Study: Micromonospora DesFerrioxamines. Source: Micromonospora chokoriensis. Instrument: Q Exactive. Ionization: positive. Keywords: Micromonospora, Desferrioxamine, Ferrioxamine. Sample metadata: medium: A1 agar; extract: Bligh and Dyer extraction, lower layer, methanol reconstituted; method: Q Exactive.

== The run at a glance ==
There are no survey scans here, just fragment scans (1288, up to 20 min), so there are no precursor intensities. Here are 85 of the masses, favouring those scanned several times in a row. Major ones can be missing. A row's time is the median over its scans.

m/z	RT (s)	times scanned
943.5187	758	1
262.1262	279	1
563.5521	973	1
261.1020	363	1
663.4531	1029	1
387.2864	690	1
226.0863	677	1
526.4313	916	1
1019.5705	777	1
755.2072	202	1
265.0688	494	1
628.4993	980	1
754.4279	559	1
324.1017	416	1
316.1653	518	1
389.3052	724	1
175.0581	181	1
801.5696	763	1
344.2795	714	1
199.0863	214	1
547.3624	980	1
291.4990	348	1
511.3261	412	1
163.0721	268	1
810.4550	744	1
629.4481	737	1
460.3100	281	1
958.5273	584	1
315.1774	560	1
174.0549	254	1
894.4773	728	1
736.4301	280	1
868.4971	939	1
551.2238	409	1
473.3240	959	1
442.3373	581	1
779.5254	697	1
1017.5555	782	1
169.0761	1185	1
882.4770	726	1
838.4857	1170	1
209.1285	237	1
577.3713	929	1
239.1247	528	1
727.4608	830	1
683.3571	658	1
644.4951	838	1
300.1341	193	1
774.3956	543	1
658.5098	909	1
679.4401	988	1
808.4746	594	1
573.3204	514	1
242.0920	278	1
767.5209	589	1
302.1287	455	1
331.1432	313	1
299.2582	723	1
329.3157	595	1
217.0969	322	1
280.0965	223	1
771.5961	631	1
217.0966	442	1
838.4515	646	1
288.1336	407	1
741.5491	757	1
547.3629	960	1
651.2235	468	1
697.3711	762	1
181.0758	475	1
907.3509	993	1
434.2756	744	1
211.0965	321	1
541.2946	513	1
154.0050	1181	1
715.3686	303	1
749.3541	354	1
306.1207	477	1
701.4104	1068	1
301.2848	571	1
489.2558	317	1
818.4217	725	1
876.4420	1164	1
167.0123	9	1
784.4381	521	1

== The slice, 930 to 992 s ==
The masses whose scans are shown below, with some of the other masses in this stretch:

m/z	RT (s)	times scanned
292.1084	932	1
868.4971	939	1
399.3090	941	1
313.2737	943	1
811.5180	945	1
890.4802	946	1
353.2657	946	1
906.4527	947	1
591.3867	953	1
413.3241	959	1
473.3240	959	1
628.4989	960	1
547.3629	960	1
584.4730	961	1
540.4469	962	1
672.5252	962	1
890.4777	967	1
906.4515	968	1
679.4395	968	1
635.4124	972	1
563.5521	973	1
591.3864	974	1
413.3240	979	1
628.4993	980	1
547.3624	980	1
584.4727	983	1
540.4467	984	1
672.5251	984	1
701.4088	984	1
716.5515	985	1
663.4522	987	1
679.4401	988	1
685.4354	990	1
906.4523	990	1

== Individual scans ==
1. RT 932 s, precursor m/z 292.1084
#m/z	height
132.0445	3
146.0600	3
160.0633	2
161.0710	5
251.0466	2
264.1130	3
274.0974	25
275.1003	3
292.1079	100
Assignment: Likely formula C17H13N3O2 ([M+H]+, ion C17H14N3O2+). Estimated probability 0.95. Class: Diazanaphthalenes.
Structure candidates for C17H13N3O2 [M+H]+, most likely first:
- 16% O=C1Nc2ccccc2C1Cc1nc2ccccc2c(=O)[nH]1 (in silico)
- 5% O=c1c2ccccc2nc2n1C1Nc3ccccc3C1(O)C2
- 79% not listed
Peak assignments:
- 292.1079 precursor
- 274.0974 C17H12N3O+ (loss of H2O)
- 264.1130 C16H14N3O+ (loss of CO)
- 161.0710 C9H9N2O+ (loss of C8H5NO)
- 146.0600 C9H8NO+ (loss of C8H6N2O)
- 132.0445 C8H6NO+ (loss of C9H8N2O)

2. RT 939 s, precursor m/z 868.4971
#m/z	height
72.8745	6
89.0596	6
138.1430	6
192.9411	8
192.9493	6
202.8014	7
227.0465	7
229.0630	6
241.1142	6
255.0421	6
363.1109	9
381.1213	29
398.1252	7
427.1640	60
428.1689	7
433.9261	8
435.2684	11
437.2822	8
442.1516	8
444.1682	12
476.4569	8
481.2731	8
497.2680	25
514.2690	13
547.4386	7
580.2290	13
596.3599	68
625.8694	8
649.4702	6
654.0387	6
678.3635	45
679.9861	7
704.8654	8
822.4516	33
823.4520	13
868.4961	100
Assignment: Small ions: 89.0596 C4H9O2+.

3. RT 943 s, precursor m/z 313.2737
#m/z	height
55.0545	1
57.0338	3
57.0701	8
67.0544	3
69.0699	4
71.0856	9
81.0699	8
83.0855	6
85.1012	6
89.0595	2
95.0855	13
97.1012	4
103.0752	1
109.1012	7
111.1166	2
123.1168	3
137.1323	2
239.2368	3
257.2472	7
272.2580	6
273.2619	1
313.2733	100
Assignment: The ion is C19H37O3+. Estimated probability 1.00. Class: Glycerolipids.
Peak assignments:
- 313.2733 precursor
- 257.2472 C16H33O2+ (loss of C3H4O)
- 239.2368 C16H31O+ (loss of C3H6O2)
- 137.1323 C10H17+ (loss of C9H20O3)
- 123.1168 C9H15+ (loss of C10H22O3)
- 111.1166 C8H15+
- 109.1012 C8H13+
- 103.0752 C5H11O2+
- 97.1012 C7H13+
- 95.0855 C7H11+
- 85.1012 C6H13+
- 83.0855 C6H11+
- 81.0699 C6H9+
- 71.0856 C5H11+
- 69.0699 C5H9+
- 67.0544 C5H7+
- 57.0701 C4H9+
- 57.0338 C3H5O+
- 55.0545 C4H7+

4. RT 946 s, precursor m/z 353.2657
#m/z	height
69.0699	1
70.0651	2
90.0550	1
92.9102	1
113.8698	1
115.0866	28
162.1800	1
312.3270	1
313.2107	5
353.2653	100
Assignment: Small ions: 115.0866 C5H11N2O+, 70.0651 C4H8N+. Ranked ion formulas (unconfirmed): C17H33N6O2+ 0.11.

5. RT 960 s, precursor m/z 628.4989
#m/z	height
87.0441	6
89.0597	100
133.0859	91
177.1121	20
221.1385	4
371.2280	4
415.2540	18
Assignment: Tentatively CCCCCCCCCCCCCCOCCOCCOCCOCCOCCOCCOCCOCCOCCO or a related isomer (C32H66O10, [M+NH4]+). Estimated probability 0.52. Class: Organooxygen compounds.
Peak assignments:
- 415.2540 C18H39O10+
- 371.2280 C16H35O9+
- 221.1385 C10H21O5+
- 177.1121 C8H17O4+
- 133.0859 C6H13O3+
- 89.0597 C4H9O2+
- 87.0441 C4H7O2+

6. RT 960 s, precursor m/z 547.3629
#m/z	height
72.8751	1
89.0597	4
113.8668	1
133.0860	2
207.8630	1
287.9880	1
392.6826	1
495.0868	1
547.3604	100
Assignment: Small ions: 133.0860 C6H13O3+, 89.0597 C4H9O2+. Ranked ion formulas (unconfirmed): C32H51O7+ 0.17.

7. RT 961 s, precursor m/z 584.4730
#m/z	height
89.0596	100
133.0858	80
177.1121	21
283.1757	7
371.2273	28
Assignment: Tentatively CCCCCCCCCCCCCCOCCOCCOCCOCCOCCOCCOCCOCCO or a related isomer (C30H62O9, [M+NH4]+). Estimated probability 0.60. Class: Organooxygen compounds.
Peak assignments:
- 371.2273 C16H35O9+
- 283.1757 C12H27O7+
- 177.1121 C8H17O4+
- 133.0858 C6H13O3+
- 89.0596 C4H9O2+

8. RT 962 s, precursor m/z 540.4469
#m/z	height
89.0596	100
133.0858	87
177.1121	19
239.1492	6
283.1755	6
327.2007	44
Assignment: Tentatively CCCCCCCCCCCCCCOCCOCCOCCOCCOCCOCCOCCO or a related isomer (C28H58O8, [M+NH4]+). Estimated probability 0.60. Class: Organooxygen compounds.
Peak assignments:
- 327.2007 C14H31O8+
- 283.1755 C12H27O7+
- 239.1492 C10H23O6+

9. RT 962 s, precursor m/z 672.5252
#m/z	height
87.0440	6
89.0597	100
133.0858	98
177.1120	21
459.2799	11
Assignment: Likely formula C34H70O11 ([M+NH4]+, ion C34H74NO11+). Estimated probability 0.92. Class: Organooxygen compounds.
Structure candidates for C34H70O11 [M+NH4]+, most likely first:
- 28% CCCCCCCCCCCCCCOCCOCCOCCOCCOCCOCCOCCOCCOCCOCCO
- 5% CCCCCCCCCCCCC(C)OCCOCCOCCOCCOCCOCCOCCOCCOCCOCCO (in silico)
- 67% not listed
Peak assignments:
- 459.2799 C20H43O11+
- 177.1120 C8H17O4+
- 133.0858 C6H13O3+
- 89.0597 C4H9O2+
- 87.0440 C4H7O2+

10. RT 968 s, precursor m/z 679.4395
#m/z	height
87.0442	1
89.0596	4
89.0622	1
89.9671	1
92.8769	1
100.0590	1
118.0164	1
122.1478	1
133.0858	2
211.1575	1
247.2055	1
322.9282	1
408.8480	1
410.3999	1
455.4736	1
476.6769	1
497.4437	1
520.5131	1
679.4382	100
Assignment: Small ions: 89.0596 C4H9O2+, 87.0442 C4H7O2+.

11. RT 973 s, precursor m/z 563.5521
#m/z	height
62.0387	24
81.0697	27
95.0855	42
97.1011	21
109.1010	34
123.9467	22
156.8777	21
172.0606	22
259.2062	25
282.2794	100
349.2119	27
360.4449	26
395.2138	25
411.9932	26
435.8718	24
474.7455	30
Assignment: The ion at 282.2794 would be the monomer if this is a proton-bound dimer. Small ions: 109.1010 C8H13+, 97.1011 C7H13+, 95.0855 C7H11+, 81.0697 C6H9+. Ranked ion formulas (unconfirmed): C36H71N2O2+ 0.18.

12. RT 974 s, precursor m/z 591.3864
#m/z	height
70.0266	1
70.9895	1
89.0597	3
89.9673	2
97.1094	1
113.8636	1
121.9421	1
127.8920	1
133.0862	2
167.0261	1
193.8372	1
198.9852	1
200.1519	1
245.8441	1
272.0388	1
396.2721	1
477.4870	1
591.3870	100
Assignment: Tentative composition C34H55O8+. A better scan would help confirm this.

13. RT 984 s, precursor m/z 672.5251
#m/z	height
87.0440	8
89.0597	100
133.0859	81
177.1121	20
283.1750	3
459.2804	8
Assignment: Likely formula C34H70O11 ([M+NH4]+, ion C34H74NO11+). Estimated probability 0.91. Class: Organooxygen compounds.
Structure candidates for C34H70O11 [M+NH4]+, most likely first:
- 28% CCCCCCCCCCCCCCOCCOCCOCCOCCOCCOCCOCCOCCOCCOCCO
- 5% CCCCCCCCCCCCC(C)OCCOCCOCCOCCOCCOCCOCCOCCOCCOCCO (in silico)
- 67% not listed
Peak assignments:
- 459.2804 C20H43O11+
- 177.1121 C8H17O4+
- 133.0859 C6H13O3+
- 89.0597 C4H9O2+
- 87.0440 C4H7O2+

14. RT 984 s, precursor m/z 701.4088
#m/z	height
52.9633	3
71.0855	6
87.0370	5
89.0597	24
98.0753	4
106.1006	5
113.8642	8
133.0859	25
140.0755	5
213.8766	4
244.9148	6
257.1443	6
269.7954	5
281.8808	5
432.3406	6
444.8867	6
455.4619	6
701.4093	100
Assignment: Tentative composition C42H63KO4P+. This ion alone may not settle the call.

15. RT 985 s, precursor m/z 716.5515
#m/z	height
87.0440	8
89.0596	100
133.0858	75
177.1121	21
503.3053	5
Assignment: Likely formula C36H74O12 ([M+NH4]+, ion C36H78NO12+). Estimated probability 0.76. Class: Organooxygen compounds.
Structure candidates for C36H74O12 [M+NH4]+, most likely first:
- 46% CCCCCCCCCCCCCCOCCOCCOCCOCCOCCOCCOCCOCCOCCOCCOCCO
- 54% not listed
Peak assignments:
- 503.3053 C22H47O12+
- 177.1121 C8H17O4+
- 133.0858 C6H13O3+
- 89.0596 C4H9O2+
- 87.0440 C4H7O2+

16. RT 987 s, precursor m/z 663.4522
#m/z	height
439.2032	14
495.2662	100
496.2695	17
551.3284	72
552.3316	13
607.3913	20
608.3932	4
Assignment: Likely Tris(2,4-di-tert-butylphenyl)phosphate, CC(C)(C)c1ccc(OP(=O)(Oc2ccc(C(C)(C)C)cc2C(C)(C)C)Oc2ccc(C(C)(C)C)cc2C(C)(C)C)c(C(C)(C)C)c1 (C42H63O4P, [M+H]+). Estimated probability 0.84. Class: Organic phosphoric acids and derivatives.
Structure candidates for C42H63O4P [M+H]+, most likely first:
- 84% Tris(2,4-di-tert-butylphenyl)phosphate, CC(C)(C)c1ccc(OP(=O)(Oc2ccc(C(C)(C)C)cc2C(C)(C)C)Oc2ccc(C(C)(C)C)cc2C(C)(C)C)c(C(C)(C)C)c1
- 16% not listed
Peak assignments:
- 607.3913 C38H56O4P+ (loss of C4H8)
- 551.3284 C34H48O4P+ (loss of C8H16)
- 495.2662 C30H40O4P+ (loss of C12H24)
- 439.2032 C26H32O4P+

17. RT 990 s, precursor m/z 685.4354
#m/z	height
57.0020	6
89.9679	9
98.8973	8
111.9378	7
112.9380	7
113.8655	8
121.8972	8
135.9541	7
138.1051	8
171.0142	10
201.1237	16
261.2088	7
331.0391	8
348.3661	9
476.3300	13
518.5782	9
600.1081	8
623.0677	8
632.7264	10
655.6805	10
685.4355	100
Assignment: Appears at about the same time as scan 16, and the two masses fit one molecule, C42H63O4P, as [M+H]+ there and [M+Na]+ here. So this ion is probably C42H63NaO4P+.

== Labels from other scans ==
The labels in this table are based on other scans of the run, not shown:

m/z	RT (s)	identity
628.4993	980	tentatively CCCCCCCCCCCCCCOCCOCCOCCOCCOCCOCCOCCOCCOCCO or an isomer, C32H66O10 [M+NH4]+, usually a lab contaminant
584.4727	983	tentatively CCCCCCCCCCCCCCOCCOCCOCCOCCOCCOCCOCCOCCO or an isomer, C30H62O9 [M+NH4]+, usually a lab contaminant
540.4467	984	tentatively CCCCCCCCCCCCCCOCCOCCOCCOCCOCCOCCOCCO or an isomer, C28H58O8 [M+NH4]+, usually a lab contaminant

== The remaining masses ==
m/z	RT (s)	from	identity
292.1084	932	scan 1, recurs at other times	probably C17H13N3O2 [M+H]+ (perhaps background, or a peak's tail)
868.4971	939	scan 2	not assigned
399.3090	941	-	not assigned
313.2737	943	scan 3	C19H37O3+
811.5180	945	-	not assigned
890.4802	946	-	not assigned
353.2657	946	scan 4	not assigned
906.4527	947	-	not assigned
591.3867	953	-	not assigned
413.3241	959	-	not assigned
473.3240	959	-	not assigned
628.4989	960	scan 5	tentatively CCCCCCCCCCCCCCOCCOCCOCCOCCOCCOCCOCCOCCOCCO or an isomer, C32H66O10 [M+NH4]+, usually a lab contaminant
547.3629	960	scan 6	not assigned
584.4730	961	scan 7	tentatively CCCCCCCCCCCCCCOCCOCCOCCOCCOCCOCCOCCOCCO or an isomer, C30H62O9 [M+NH4]+, usually a lab contaminant
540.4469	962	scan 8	tentatively CCCCCCCCCCCCCCOCCOCCOCCOCCOCCOCCOCCO or an isomer, C28H58O8 [M+NH4]+, usually a lab contaminant
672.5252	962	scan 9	probably C34H70O11 [M+NH4]+, in a PEG-type series, so probably a contaminant
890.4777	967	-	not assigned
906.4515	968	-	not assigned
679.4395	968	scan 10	not assigned
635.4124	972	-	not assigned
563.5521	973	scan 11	not assigned
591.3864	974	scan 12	tentatively C34H55O8+
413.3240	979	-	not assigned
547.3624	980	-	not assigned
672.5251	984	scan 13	probably C34H70O11 [M+NH4]+, in a PEG-type series, so probably a contaminant
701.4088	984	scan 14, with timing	probably [M+K]+ of the molecule that gives 663.4522 (likely Tris(2,4-di-tert-butylphenyl)phosphate), usually a lab contaminant
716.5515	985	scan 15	probably C36H74O12 [M+NH4]+, in a PEG-type series, so probably a contaminant
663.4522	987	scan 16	likely Tris(2,4-di-tert-butylphenyl)phosphate, C42H63O4P [M+H]+, usually a lab contaminant
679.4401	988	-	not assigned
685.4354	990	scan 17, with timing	probably [M+Na]+ of the molecule that gives 663.4522 (likely Tris(2,4-di-tert-butylphenyl)phosphate), usually a lab contaminant
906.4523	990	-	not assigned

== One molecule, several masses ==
- At 987 s, 3 masses probably come from one molecule, likely Tris(2,4-di-tert-butylphenyl)phosphate (C42H63O4P), usually a lab contaminant: 663.4522 [M+H]+, 685.4354 [M+Na]+ and 701.4088 [M+K]+.